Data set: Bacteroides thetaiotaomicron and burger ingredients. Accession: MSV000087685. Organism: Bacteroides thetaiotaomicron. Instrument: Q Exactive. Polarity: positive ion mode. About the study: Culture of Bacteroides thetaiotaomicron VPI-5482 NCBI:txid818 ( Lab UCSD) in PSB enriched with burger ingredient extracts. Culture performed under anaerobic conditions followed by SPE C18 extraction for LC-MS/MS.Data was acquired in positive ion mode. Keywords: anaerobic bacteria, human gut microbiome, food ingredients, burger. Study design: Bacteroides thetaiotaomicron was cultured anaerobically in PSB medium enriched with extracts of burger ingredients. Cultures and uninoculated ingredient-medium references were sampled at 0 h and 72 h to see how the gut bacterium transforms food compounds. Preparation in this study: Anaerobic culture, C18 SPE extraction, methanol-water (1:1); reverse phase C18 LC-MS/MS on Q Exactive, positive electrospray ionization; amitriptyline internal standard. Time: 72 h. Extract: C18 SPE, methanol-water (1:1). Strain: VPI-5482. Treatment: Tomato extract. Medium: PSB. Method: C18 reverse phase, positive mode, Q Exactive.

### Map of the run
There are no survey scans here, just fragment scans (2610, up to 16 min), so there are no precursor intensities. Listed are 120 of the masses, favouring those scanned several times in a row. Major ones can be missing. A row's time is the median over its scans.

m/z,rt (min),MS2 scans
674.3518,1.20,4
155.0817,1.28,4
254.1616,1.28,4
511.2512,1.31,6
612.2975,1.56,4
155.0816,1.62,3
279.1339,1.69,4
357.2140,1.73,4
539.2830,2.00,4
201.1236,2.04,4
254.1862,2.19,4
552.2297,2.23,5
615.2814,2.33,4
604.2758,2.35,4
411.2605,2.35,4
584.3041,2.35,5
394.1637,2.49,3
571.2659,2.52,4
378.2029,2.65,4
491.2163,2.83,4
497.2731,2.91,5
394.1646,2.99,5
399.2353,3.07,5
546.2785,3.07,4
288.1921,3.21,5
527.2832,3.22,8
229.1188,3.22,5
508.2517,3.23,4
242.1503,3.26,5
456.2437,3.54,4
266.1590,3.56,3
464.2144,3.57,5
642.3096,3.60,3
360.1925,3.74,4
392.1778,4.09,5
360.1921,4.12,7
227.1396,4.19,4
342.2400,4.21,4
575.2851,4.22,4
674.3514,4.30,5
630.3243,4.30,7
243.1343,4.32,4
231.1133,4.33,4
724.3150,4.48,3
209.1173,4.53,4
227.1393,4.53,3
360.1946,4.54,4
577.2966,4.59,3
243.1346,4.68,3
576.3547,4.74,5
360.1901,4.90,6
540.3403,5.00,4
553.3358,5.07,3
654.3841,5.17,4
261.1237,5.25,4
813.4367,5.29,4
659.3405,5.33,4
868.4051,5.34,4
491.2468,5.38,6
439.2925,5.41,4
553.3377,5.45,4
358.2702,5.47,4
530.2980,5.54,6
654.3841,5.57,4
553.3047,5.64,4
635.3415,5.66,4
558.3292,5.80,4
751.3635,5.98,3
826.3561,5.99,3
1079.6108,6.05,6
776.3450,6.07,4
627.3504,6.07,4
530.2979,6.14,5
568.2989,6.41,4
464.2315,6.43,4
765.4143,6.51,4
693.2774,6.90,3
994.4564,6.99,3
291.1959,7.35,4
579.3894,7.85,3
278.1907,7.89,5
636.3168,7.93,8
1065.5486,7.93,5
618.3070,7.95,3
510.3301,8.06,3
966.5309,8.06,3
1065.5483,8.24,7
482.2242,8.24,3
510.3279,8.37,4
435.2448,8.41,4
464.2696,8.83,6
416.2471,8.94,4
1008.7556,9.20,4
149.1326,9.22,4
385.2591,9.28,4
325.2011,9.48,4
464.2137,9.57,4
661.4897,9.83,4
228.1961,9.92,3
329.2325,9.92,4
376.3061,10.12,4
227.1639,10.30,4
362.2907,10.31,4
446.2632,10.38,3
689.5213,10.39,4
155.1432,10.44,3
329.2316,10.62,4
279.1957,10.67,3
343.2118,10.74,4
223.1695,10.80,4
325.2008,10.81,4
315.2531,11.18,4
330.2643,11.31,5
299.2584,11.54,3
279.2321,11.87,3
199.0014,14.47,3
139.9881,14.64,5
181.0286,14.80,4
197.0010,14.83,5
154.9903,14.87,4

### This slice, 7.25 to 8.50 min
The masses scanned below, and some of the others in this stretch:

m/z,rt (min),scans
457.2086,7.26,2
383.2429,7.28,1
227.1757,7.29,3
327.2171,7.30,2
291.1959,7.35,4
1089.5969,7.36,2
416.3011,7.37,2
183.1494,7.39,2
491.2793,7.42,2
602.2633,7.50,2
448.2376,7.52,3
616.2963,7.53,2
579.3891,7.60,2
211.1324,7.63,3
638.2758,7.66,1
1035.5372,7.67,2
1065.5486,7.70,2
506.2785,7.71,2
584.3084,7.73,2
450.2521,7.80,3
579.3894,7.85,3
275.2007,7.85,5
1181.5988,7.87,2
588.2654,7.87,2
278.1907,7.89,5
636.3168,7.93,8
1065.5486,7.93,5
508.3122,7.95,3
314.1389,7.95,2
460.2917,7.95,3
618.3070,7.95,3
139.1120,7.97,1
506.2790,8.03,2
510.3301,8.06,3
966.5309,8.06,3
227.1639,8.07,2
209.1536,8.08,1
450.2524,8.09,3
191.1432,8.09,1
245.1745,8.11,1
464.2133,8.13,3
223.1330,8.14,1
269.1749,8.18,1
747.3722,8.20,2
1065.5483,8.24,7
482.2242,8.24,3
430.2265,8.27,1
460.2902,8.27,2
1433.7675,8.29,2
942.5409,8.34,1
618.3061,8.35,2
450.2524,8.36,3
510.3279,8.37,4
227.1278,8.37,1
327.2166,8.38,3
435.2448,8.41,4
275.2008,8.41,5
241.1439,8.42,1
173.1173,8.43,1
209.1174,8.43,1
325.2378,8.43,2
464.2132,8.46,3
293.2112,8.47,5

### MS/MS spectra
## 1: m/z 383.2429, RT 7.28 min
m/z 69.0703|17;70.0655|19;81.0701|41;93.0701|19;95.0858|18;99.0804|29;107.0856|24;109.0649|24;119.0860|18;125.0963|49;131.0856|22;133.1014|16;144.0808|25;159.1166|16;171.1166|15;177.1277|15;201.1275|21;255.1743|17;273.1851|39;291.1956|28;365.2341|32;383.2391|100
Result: Fragments with one fitting formula: 171.1166 C13H15+, 159.1166 C12H15+, 144.0808 C10H10N+, 133.1014 C10H13+, 131.0856 C10H11+, 125.0963 C8H13O+, 119.0860 C9H11+, 109.0649 C7H9O+, 107.0856 C8H11+, 99.0804 C6H11O+, 95.0858 C7H11+, 93.0701 C7H9+, 81.0701 C6H9+, 70.0655 C4H8N+, 69.0703 C5H9+. Often a marker: 70.0655 (proline immonium); isomers are possible.

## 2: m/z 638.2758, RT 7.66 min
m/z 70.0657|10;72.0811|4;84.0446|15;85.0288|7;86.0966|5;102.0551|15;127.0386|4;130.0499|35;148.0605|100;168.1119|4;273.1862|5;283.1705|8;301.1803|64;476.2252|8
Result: Fragments with one fitting formula: 130.0499 C5H8NO3+, 102.0551 C4H8NO2+, 85.0288 C4H5O2+, 84.0446 C4H6NO+, 70.0657 C4H8N+.

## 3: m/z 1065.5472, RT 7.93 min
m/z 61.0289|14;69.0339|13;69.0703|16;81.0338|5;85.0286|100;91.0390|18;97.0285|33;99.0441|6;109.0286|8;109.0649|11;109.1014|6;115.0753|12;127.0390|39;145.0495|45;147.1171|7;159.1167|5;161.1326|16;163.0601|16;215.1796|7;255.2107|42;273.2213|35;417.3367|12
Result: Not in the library, but it fragments like Shatavarin I (CC(CCC1(O)OC2CC3C4CCC5CC(OC6OC(CO)C(OC7OC(C)C(O)C(O)C7O)C(O)C6OC6OC(CO)C(O)C(O)C6O)CCC5(C)C4CCC3(C)C2C1C)COC1OC(CO)C(O)C(O)C1O) offset by -2.0157 = -H2. So [M+H]+ of C51H84O23. The link is tentative.
Fragment ions:
81.0338 C5H5O+
85.0286 C4H5O2+
91.0390 C3H7O3+
97.0285 C5H5O2+
99.0441 C5H7O2+
109.0286 C6H5O2+
109.0649 C7H9O+
109.1014 C8H13+
115.0753 C6H11O2+
127.0390 C6H7O3+
145.0495 C6H9O4+
147.1171 C11H15+
159.1167 C12H15+
161.1326 C12H17+
163.0601 C6H11O5+
255.2107 C19H27+
273.2213 C19H29O+
417.3367 C27H45O3+

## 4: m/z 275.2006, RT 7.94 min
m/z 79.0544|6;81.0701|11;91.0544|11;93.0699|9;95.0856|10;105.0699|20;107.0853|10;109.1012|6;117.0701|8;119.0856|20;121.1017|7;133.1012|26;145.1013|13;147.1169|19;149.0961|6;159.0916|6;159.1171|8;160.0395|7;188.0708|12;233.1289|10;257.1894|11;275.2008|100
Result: Ion formula C18H27O2+; adduct and structure open. Estimated probability 1.00. Class: Fatty Acyls.
Fragment ions:
79.0544 C6H7+ loss of C12H20O2
81.0701 C6H9+ loss of C12H18O2
91.0544 C7H7+ loss of C11H20O2
93.0699 C7H9+ loss of C11H18O2
95.0856 C7H11+ loss of C11H16O2
105.0699 C8H9+ loss of C10H18O2
107.0853 C8H11+ loss of C10H16O2
109.1012 C8H13+ loss of C10H14O2
117.0701 C9H9+ loss of C9H18O2
119.0856 C9H11+ loss of C9H16O2
121.1017 C9H13+ loss of C9H14O2
133.1012 C10H13+ loss of C8H14O2
145.1013 C11H13+ loss of C7H14O2
147.1169 C11H15+ loss of C7H12O2
149.0961 C10H13O+ loss of C8H14O
159.1171 C12H15+ loss of C6H12O2
257.1894 C18H25O+ loss of H2O
275.2008 C18H27O2+ (precursor)

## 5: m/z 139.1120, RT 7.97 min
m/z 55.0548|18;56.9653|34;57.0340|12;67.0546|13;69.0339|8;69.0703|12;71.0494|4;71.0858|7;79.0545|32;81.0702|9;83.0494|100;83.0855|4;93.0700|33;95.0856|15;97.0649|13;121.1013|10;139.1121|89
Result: Ion formula C9H15O+; adduct and structure open. Possibly formed in the source. Estimated probability 1.00.
Fragment ions:
55.0548 C4H7+ loss of C5H8O
57.0340 C3H5O+ loss of C6H10
67.0546 C5H7+ loss of C4H8O
69.0339 C4H5O+ loss of C5H10
69.0703 C5H9+ loss of C4H6O
71.0494 C4H7O+ loss of C5H8
71.0858 C5H11+ loss of C4H4O
79.0545 C6H7+ loss of C3H8O
81.0702 C6H9+ loss of C3H6O
83.0494 C5H7O+ loss of C4H8
83.0855 C6H11+ loss of C3H4O
93.0700 C7H9+ loss of C2H6O
95.0856 C7H11+ loss of C2H4O
97.0649 C6H9O+ loss of C3H6
121.1013 C9H13+ loss of H2O
139.1121 C9H15O+ (precursor)

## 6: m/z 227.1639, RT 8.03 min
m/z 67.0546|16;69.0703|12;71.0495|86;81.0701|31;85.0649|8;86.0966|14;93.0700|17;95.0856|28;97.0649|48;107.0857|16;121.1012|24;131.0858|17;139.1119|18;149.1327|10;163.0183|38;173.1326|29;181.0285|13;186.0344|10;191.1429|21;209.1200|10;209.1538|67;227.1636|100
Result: Mass differences fit H2O to 209.1538, 2 H2O to 191.1429, 3 H2O to 173.1326. Fragments with one fitting formula: 149.1327 C11H17+, 139.1119 C9H15O+, 121.1012 C9H13+, 107.0857 C8H11+, 97.0649 C6H9O+, 95.0856 C7H11+, 93.0700 C7H9+, 85.0649 C5H9O+, 81.0701 C6H9+, 71.0495 C4H7O+, 69.0703 C5H9+, 67.0546 C5H7+.

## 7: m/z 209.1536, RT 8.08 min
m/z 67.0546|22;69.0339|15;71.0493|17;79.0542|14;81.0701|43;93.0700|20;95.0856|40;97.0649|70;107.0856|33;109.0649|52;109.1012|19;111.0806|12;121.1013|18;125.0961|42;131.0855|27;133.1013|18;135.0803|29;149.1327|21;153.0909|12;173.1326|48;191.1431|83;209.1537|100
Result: Ion formula C13H21O2+; adduct and structure open. Estimated probability 1.00.
Fragment ions:
67.0546 C5H7+ loss of C8H14O2
69.0339 C4H5O+ loss of C9H16O
71.0493 C4H7O+ loss of C9H14O
79.0542 C6H7+ loss of C7H14O2
81.0701 C6H9+ loss of C7H12O2
93.0700 C7H9+ loss of C6H12O2
95.0856 C7H11+ loss of C6H10O2
97.0649 C6H9O+ loss of C7H12O
107.0856 C8H11+ loss of C5H10O2
109.0649 C7H9O+ loss of C6H12O
109.1012 C8H13+ loss of C5H8O2
111.0806 C7H11O+ loss of C6H10O
121.1013 C9H13+ loss of C4H8O2
125.0961 C8H13O+ loss of C5H8O
131.0855 C10H11+
133.1013 C10H13+ loss of C3H8O2
135.0803 C9H11O+ loss of C4H10O
149.1327 C11H17+ loss of C2H4O2
153.0909 C9H13O2+ loss of C4H8
173.1326 C13H17+ loss of 2 H2O
191.1431 C13H19O+ loss of H2O
209.1537 C13H21O2+ (precursor)

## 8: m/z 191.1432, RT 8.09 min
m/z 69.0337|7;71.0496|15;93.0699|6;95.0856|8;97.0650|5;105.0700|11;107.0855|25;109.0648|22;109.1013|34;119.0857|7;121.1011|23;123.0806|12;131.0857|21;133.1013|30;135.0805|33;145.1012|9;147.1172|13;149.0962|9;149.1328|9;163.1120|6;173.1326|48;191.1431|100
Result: Ion formula C13H19O+; adduct and structure open. Estimated probability 1.00.
Fragment ions:
69.0337 C4H5O+ loss of C9H14
71.0496 C4H7O+ loss of C9H12
93.0699 C7H9+ loss of C6H10O
95.0856 C7H11+ loss of C6H8O
97.0650 C6H9O+ loss of C7H10
105.0700 C8H9+ loss of C5H10O
107.0855 C8H11+ loss of C5H8O
109.0648 C7H9O+ loss of C6H10
109.1013 C8H13+ loss of C5H6O
119.0857 C9H11+ loss of C4H8O
121.1011 C9H13+ loss of C4H6O
123.0806 C8H11O+ loss of C5H8
131.0857 C10H11+ loss of C3H8O
133.1013 C10H13+ loss of C3H6O
135.0805 C9H11O+ loss of C4H8
145.1012 C11H13+ loss of C2H6O
147.1172 C11H15+ loss of C2H4O
149.0962 C10H13O+ loss of C3H6
149.1328 C11H17+ loss of C2H2O
163.1120 C11H15O+ loss of C2H4
173.1326 C13H17+ loss of H2O
191.1431 C13H19O+ (precursor)

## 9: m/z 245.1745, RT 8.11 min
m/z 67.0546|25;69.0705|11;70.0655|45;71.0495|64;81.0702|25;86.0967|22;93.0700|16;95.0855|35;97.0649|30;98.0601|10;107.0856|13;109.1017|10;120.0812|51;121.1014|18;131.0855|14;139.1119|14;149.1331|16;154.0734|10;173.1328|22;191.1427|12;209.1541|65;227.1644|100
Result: Mass differences fit H2O to 227.1644, 2 H2O to 209.1541, 3 H2O to 191.1427. Fragments with one fitting formula: 139.1119 C9H15O+, 120.0812 C8H10N+, 109.1017 C8H13+, 97.0649 C6H9O+, 95.0855 C7H11+, 86.0967 C5H12N+, 81.0702 C6H9+, 71.0495 C4H7O+, 70.0655 C4H8N+, 69.0705 C5H9+, 67.0546 C5H7+. Often a marker: 120.0812 (phenylalanine immonium), 86.0967 (leucine or isoleucine immonium), 70.0655 (proline immonium); isomers are possible.

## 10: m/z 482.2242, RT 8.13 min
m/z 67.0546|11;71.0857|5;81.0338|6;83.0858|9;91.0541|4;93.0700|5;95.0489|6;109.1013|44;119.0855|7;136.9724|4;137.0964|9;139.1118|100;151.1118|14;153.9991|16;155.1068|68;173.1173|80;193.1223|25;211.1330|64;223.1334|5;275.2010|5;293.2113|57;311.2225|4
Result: Candidate ion formulas, none certain: C20H36NO12+ 0.89. Top candidate: [M+NH4]+ of C20H32O12. Assuming C20H36NO12+: assigned ions: 311.2225 C18H31O4+, 293.2113 C18H29O3+, 275.2010 C18H27O2+, 223.1334 C13H19O3+, 211.1330 C12H19O3+, 193.1223 C12H17O2+, 173.1173 C9H17O3+, 155.1068 C9H15O2+, 153.9991 C2H4NO7+, 151.1118 C10H15O+, 139.1118 C9H15O+, 137.0964 C9H13O+, 119.0855 C9H11+, 109.1013 C8H13+, 95.0489 C6H7O+, 93.0700 C7H9+, 83.0858 C6H11+, 81.0338 C5H5O+, 71.0857 C5H11+, 67.0546 C5H7+.

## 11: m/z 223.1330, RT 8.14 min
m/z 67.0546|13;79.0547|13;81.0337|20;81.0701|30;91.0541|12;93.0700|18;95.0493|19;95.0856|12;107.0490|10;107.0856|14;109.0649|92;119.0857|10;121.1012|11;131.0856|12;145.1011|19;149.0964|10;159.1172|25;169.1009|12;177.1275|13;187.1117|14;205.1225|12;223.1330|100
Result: Ion formula C13H19O3+; adduct and structure open. Estimated probability 1.00.
Fragment ions:
67.0546 C5H7+ loss of C8H12O3
79.0547 C6H7+ loss of C7H12O3
81.0337 C5H5O+ loss of C8H14O2
81.0701 C6H9+ loss of C7H10O3
91.0541 C7H7+ loss of C6H12O3
93.0700 C7H9+ loss of C6H10O3
95.0493 C6H7O+ loss of C7H12O2
95.0856 C7H11+ loss of C6H8O3
107.0490 C7H7O+ loss of C6H12O2
107.0856 C8H11+ loss of C5H8O3
109.0649 C7H9O+ loss of C6H10O2
119.0857 C9H11+ loss of C4H8O3
121.1012 C9H13+ loss of C4H6O3
131.0856 C10H11+ loss of C3H8O3
145.1011 C11H13+ loss of C2H6O3
149.0964 C10H13O+ loss of C3H6O2
159.1172 C12H15+ loss of CH2O2 + H2O
169.1009 C13H13+ loss of 3 H2O
177.1275 C12H17O+ loss of CH2O2
187.1117 C13H15O+ loss of 2 H2O
205.1225 C13H17O2+ loss of H2O
223.1330 C13H19O3+ (precursor)

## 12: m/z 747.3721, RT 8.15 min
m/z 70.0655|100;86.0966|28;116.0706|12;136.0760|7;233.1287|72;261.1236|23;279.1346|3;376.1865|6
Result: Ion formula C39H51N6O9+; adduct and structure open. Estimated probability 0.98. Class: Polypeptides.
Fragment ions:
70.0655 C4H8N+
86.0966 C5H12N+
116.0706 C5H10NO2+
136.0760 C8H10NO+
233.1287 C13H17N2O2+
261.1236 C14H17N2O3+
376.1865 C19H26N3O5+

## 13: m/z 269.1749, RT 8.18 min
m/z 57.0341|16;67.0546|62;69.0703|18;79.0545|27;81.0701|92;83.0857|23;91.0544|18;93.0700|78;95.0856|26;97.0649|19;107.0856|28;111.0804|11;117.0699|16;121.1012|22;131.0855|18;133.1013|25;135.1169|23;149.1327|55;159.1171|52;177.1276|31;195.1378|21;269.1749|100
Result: Ion formula C15H25O4+; adduct and structure open. Estimated probability 1.00.
Fragment ions:
57.0341 C3H5O+
67.0546 C5H7+
69.0703 C5H9+
79.0545 C6H7+ loss of C9H18O4
81.0701 C6H9+ loss of C9H16O4
83.0857 C6H11+ loss of C9H14O4
91.0544 C7H7+ loss of C8H18O4
93.0700 C7H9+ loss of C8H16O4
95.0856 C7H11+ loss of C8H14O4
97.0649 C6H9O+ loss of C9H16O3
107.0856 C8H11+ loss of C7H14O4
111.0804 C7H11O+ loss of C8H14O3
117.0699 C9H9+
121.1012 C9H13+ loss of C6H12O4
131.0855 C10H11+
133.1013 C10H13+ loss of C5H12O4
135.1169 C10H15+ loss of C5H10O4
149.1327 C11H17+ loss of C4H8O4
159.1171 C12H15+
177.1276 C12H17O+ loss of C3H8O3
195.1378 C12H19O2+ loss of C3H6O2
269.1749 C15H25O4+ (precursor)

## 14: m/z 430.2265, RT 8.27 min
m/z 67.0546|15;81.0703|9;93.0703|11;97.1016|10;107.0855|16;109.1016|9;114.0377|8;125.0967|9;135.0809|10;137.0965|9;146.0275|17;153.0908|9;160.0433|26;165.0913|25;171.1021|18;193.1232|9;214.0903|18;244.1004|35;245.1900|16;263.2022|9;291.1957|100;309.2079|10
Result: Ion formula probably C21H36NO6S+. Estimated probability 0.80.
Fragment ions:
67.0546 C5H7+
81.0703 C6H9+
93.0703 C7H9+
97.1016 C7H13+
107.0855 C8H11+
109.1016 C8H13+
114.0377 C5H8NS+
125.0967 C8H13O+
135.0809 C9H11O+
137.0965 C9H13O+
146.0275 C5H8NO2S+
153.0908 C9H13O2+
160.0433 C6H10NO2S+
165.0913 C10H13O2+
171.1021 C9H15O3+
193.1232 C12H17O2+
214.0903 C10H16NO2S+
244.1004 C11H18NO3S+ loss of C10H18O3
245.1900 C17H25O+ loss of C4H11NO5S
291.1957 C18H27O3+ loss of C3H9NO3S

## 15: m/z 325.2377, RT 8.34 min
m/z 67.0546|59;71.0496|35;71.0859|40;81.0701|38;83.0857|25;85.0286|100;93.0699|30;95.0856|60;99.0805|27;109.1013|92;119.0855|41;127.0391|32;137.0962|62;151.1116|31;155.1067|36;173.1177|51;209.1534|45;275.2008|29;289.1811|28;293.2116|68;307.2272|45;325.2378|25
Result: Level 4: C19H33O4+.
Fragment ions:
67.0546 C5H7+
71.0496 C4H7O+
71.0859 C5H11+
81.0701 C6H9+
83.0857 C6H11+
85.0286 C4H5O2+
93.0699 C7H9+
95.0856 C7H11+
99.0805 C6H11O+
109.1013 C8H13+
119.0855 C9H11+
127.0391 C6H7O3+ loss of C13H26O
137.0962 C9H13O+ loss of C10H20O3
151.1116 C10H15O+ loss of C9H18O3
155.1067 C9H15O2+ loss of C10H18O2
173.1177 C9H17O3+ loss of C10H16O
209.1534 C13H21O2+ loss of C6H12O2
275.2008 C18H27O2+
293.2116 C18H29O3+ loss of CH4O
307.2272 C19H31O3+ loss of H2O
325.2378 C19H33O4+ (precursor)

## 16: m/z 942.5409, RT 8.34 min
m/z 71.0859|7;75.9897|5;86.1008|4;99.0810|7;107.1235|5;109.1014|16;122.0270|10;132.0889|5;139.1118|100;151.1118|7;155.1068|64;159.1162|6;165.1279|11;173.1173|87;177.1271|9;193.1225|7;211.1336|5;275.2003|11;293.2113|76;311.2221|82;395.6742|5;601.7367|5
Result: Fragments with one fitting formula: 173.1173 C9H17O3+, 165.1279 C11H17O+, 155.1068 C9H15O2+, 151.1118 C10H15O+, 139.1118 C9H15O+, 109.1014 C8H13+, 99.0810 C6H11O+, 71.0859 C5H11+.

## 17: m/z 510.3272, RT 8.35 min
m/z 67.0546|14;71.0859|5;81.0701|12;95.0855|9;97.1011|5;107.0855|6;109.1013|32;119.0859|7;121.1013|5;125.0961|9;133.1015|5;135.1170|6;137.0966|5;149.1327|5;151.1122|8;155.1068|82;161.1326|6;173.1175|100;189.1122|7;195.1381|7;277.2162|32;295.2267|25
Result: C24H48NO10+; most likely C24H44O10 as [M+NH4]+. No structure assigned. Estimated probability 0.97.
Fragment ions:
67.0546 C5H7+
71.0859 C5H11+
81.0701 C6H9+
95.0855 C7H11+
97.1011 C7H13+
107.0855 C8H11+
109.1013 C8H13+
119.0859 C9H11+
121.1013 C9H13+
125.0961 C8H13O+
133.1015 C10H13+
135.1170 C10H15+
137.0966 C9H13O+
149.1327 C11H17+
151.1122 C10H15O+
155.1068 C9H15O2+
161.1326 C12H17+
173.1175 C9H17O3+
189.1122 C9H17O4+
195.1381 C12H19O2+
277.2162 C18H29O2+

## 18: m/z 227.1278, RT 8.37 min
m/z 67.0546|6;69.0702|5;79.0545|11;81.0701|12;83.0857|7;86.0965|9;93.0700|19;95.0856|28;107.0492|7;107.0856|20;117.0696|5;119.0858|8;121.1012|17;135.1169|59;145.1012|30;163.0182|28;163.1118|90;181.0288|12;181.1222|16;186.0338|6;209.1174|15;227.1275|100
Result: Ion formula C12H19O4+; adduct and structure open. Estimated probability 1.00.
Fragment ions:
67.0546 C5H7+ loss of C7H12O4
69.0702 C5H9+ loss of C7H10O4
79.0545 C6H7+ loss of C6H12O4
81.0701 C6H9+ loss of C6H10O4
83.0857 C6H11+ loss of C6H8O4
93.0700 C7H9+ loss of C5H10O4
95.0856 C7H11+ loss of C5H8O4
107.0492 C7H7O+ loss of C5H12O3
107.0856 C8H11+ loss of C4H8O4
117.0696 C9H9+
119.0858 C9H11+ loss of C3H8O4
121.1012 C9H13+ loss of C3H6O4
135.1169 C10H15+ loss of C2H4O4
145.1012 C11H13+
163.1118 C11H15O+ loss of CH2O2 + H2O
181.1222 C11H17O2+ loss of CH2O2
209.1174 C12H17O3+ loss of H2O
227.1275 C12H19O4+ (precursor)

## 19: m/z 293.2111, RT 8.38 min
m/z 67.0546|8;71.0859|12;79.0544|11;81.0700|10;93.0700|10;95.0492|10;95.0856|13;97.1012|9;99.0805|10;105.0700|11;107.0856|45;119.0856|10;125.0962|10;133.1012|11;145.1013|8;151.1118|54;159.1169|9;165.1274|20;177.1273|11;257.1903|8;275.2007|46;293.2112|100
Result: Ion formula C18H29O3+; adduct and structure open. Estimated probability 1.00. Class: Fatty Acyls.
Fragment ions:
67.0546 C5H7+
71.0859 C5H11+
79.0544 C6H7+
81.0700 C6H9+
93.0700 C7H9+
95.0492 C6H7O+ loss of C12H22O2
95.0856 C7H11+ loss of C11H18O3
97.1012 C7H13+ loss of C11H16O3
99.0805 C6H11O+ loss of C12H18O2
105.0700 C8H9+ loss of C10H20O3
107.0856 C8H11+ loss of C10H18O3
119.0856 C9H11+ loss of C9H18O3
125.0962 C8H13O+ loss of C10H16O2
133.1012 C10H13+ loss of C8H16O3
145.1013 C11H13+ loss of C7H16O3
151.1118 C10H15O+ loss of C8H14O2
159.1169 C12H15+ loss of C6H14O3
165.1274 C11H17O+ loss of C7H12O2
177.1273 C12H17O+ loss of C6H12O2
257.1903 C18H25O+ loss of 2 H2O
275.2007 C18H27O2+ loss of H2O
293.2112 C18H29O3+ (precursor)

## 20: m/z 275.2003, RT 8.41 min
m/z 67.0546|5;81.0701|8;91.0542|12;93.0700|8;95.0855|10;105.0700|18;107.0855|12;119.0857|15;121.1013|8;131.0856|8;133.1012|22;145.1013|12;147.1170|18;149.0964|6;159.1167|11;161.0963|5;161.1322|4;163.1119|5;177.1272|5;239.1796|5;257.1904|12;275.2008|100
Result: Ion formula C18H27O2+; adduct and structure open. Estimated probability 1.00. Class: Fatty Acyls.
Fragment ions:
67.0546 C5H7+
81.0701 C6H9+ loss of C12H18O2
91.0542 C7H7+ loss of C11H20O2
93.0700 C7H9+ loss of C11H18O2
95.0855 C7H11+ loss of C11H16O2
105.0700 C8H9+ loss of C10H18O2
107.0855 C8H11+ loss of C10H16O2
119.0857 C9H11+ loss of C9H16O2
121.1013 C9H13+ loss of C9H14O2
131.0856 C10H11+ loss of C8H16O2
133.1012 C10H13+ loss of C8H14O2
145.1013 C11H13+ loss of C7H14O2
147.1170 C11H15+ loss of C7H12O2
149.0964 C10H13O+ loss of C8H14O
159.1167 C12H15+ loss of C6H12O2
161.0963 C11H13O+ loss of C7H14O
161.1322 C12H17+ loss of C6H10O2
163.1119 C11H15O+ loss of C7H12O
177.1272 C12H17O+ loss of C6H10O
239.1796 C18H23+ loss of 2 H2O
257.1904 C18H25O+ loss of H2O
275.2008 C18H27O2+ (precursor)

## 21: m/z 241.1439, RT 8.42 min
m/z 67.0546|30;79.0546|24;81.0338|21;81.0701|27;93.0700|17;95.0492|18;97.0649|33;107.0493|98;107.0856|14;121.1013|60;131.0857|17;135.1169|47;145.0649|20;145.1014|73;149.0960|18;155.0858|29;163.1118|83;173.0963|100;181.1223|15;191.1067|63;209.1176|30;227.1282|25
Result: C13H21O4+; most likely C13H20O4 as [M+H]+. No structure assigned. Estimated probability 0.87.
Chance of each structure for C13H20O4 [M+H]+:
0.19 methyl 7-(3-hydroxy-5-oxocyclopenten-1-yl)heptanoate, COC(=O)CCCCCCC1=CC(O)CC1=O
0.03 methyl 7-(3-oxo-6-oxabicyclo[3.1.0]hexan-2-yl)heptanoate, COC(=O)CCCCCCC1C(=O)CC2OC21
0.78 something else
Fragment ions:
67.0546 C5H7+ loss of C8H14O4
79.0546 C6H7+ loss of C7H14O4
81.0338 C5H5O+ loss of C8H16O3
81.0701 C6H9+ loss of C7H12O4
93.0700 C7H9+ loss of C6H12O4
95.0492 C6H7O+ loss of C7H14O3
97.0649 C6H9O+ loss of C7H12O3
107.0493 C7H7O+ loss of C6H14O3
107.0856 C8H11+ loss of C5H10O4
121.1013 C9H13+ loss of C4H8O4
131.0857 C10H11+
135.1169 C10H15+ loss of C3H6O4
145.0649 C10H9O+
145.1014 C11H13+
149.0960 C10H13O+ loss of C3H8O3
155.0858 C12H11+
163.1118 C11H15O+ loss of C2H6O3
173.0963 C12H13O+
181.1223 C11H17O2+ loss of C2H4O2
191.1067 C12H15O2+
209.1176 C12H17O3+ loss of CH4O
227.1282 C12H19O4+ loss of CH2

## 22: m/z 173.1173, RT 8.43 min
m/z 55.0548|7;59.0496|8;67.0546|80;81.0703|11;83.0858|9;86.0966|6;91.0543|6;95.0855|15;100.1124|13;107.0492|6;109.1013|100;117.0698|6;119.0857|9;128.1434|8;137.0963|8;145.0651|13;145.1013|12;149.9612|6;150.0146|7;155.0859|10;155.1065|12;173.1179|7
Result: Ion formula C9H17O3+; adduct and structure open. Estimated probability 1.00.
Fragment ions:
55.0548 C4H7+ loss of C5H10O3
59.0496 C3H7O+ loss of C6H10O2
67.0546 C5H7+ loss of C4H10O3
81.0703 C6H9+ loss of C3H8O3
83.0858 C6H11+ loss of C3H6O3
91.0543 C7H7+
95.0855 C7H11+ loss of C2H6O3
107.0492 C7H7O+
109.1013 C8H13+ loss of CH2O2 + H2O
119.0857 C9H11+ loss of 3 H2O
137.0963 C9H13O+ loss of 2 H2O
155.1065 C9H15O2+ loss of H2O
173.1179 C9H17O3+ (precursor)

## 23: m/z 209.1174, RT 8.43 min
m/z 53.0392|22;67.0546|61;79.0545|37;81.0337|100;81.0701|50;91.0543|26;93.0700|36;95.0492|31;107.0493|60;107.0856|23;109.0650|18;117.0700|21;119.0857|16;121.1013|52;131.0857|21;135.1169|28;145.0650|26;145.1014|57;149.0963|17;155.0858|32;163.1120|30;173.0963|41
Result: Ion formula C12H17O3+; adduct and structure open. Estimated probability 1.00.
Fragment ions:
53.0392 C4H5+ loss of C8H12O3
67.0546 C5H7+ loss of C7H10O3
79.0545 C6H7+ loss of C6H10O3
81.0337 C5H5O+ loss of C7H12O2
81.0701 C6H9+ loss of C6H8O3
91.0543 C7H7+ loss of C5H10O3
93.0700 C7H9+ loss of C5H8O3
95.0492 C6H7O+ loss of C6H10O2
107.0493 C7H7O+ loss of C5H10O2
107.0856 C8H11+ loss of C4H6O3
109.0650 C7H9O+ loss of C5H8O2
117.0700 C9H9+ loss of C3H8O3
119.0857 C9H11+ loss of C3H6O3
121.1013 C9H13+ loss of C3H4O3
131.0857 C10H11+ loss of C2H6O3
135.1169 C10H15+ loss of C2H2O3
145.0650 C10H9O+
145.1014 C11H13+ loss of CH2O2 + H2O
149.0963 C10H13O+ loss of C2H4O2
155.0858 C12H11+ loss of 3 H2O
163.1120 C11H15O+ loss of CH2O2
173.0963 C12H13O+ loss of 2 H2O

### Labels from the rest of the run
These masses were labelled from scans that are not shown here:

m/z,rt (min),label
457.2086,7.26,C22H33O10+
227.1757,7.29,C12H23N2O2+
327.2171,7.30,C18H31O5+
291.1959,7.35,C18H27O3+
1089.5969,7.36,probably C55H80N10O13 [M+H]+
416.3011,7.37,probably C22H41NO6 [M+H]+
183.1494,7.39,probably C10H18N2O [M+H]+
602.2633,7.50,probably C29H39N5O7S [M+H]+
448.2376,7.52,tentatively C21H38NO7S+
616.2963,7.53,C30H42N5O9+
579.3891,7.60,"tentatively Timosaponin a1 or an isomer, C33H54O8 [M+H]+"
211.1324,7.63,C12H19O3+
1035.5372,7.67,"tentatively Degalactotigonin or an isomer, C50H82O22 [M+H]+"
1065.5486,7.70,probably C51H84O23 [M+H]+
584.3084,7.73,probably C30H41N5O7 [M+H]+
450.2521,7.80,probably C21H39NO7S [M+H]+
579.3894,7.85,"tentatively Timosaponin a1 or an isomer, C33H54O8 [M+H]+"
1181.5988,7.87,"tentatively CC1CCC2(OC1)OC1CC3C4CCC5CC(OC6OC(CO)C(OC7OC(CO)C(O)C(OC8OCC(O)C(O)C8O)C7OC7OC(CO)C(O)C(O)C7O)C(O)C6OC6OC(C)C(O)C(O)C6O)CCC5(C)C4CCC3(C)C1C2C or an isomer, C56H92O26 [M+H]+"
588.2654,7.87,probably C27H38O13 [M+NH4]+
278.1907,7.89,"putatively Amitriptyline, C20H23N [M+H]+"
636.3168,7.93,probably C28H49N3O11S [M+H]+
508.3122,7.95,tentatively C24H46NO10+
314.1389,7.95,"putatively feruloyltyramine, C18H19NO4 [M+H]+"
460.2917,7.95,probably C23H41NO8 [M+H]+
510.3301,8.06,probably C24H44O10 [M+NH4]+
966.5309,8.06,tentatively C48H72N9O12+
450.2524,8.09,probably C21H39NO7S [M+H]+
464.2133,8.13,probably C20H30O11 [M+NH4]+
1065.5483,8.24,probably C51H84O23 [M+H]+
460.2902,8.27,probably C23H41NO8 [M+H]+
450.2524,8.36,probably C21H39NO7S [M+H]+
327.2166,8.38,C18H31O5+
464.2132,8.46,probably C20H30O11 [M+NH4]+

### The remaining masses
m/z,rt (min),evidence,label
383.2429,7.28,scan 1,unknown
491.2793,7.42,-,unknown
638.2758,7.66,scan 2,unknown
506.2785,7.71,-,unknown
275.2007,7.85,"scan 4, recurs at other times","C18H27O2+ (perhaps background, or a peak's tail)"
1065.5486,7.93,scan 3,probably C51H84O23 [M+H]+
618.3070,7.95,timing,probably [M+H-H2O]+ of the molecule that gives 636.3168 (C28H49N3O11S)
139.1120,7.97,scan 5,C9H15O+
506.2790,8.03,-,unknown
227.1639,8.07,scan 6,unknown
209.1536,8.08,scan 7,C13H21O2+
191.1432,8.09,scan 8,C13H19O+
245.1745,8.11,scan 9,unknown
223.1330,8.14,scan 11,C13H19O3+
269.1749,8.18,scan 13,C15H25O4+
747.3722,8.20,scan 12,C39H51N6O9+
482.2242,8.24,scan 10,unknown
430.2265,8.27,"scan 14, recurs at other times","tentatively C21H36NO6S+ (perhaps background, or a peak's tail)"
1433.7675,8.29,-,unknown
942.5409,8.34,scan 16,unknown
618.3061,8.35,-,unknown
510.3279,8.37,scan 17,probably C24H44O10 [M+NH4]+
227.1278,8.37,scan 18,C12H19O4+
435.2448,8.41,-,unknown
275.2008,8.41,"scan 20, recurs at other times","C18H27O2+ (perhaps background, or a peak's tail)"
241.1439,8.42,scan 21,probably C13H20O4 [M+H]+
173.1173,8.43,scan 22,C9H17O3+
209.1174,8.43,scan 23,C12H17O3+
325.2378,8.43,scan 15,C19H33O4+
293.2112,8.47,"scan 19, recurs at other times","C18H29O3+ (perhaps background, or a peak's tail)"

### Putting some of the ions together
- At 7.93 min, 2 masses probably come from one molecule, C28H49N3O11S: 636.3168 [M+H]+ and 618.3070 [M+H-H2O]+.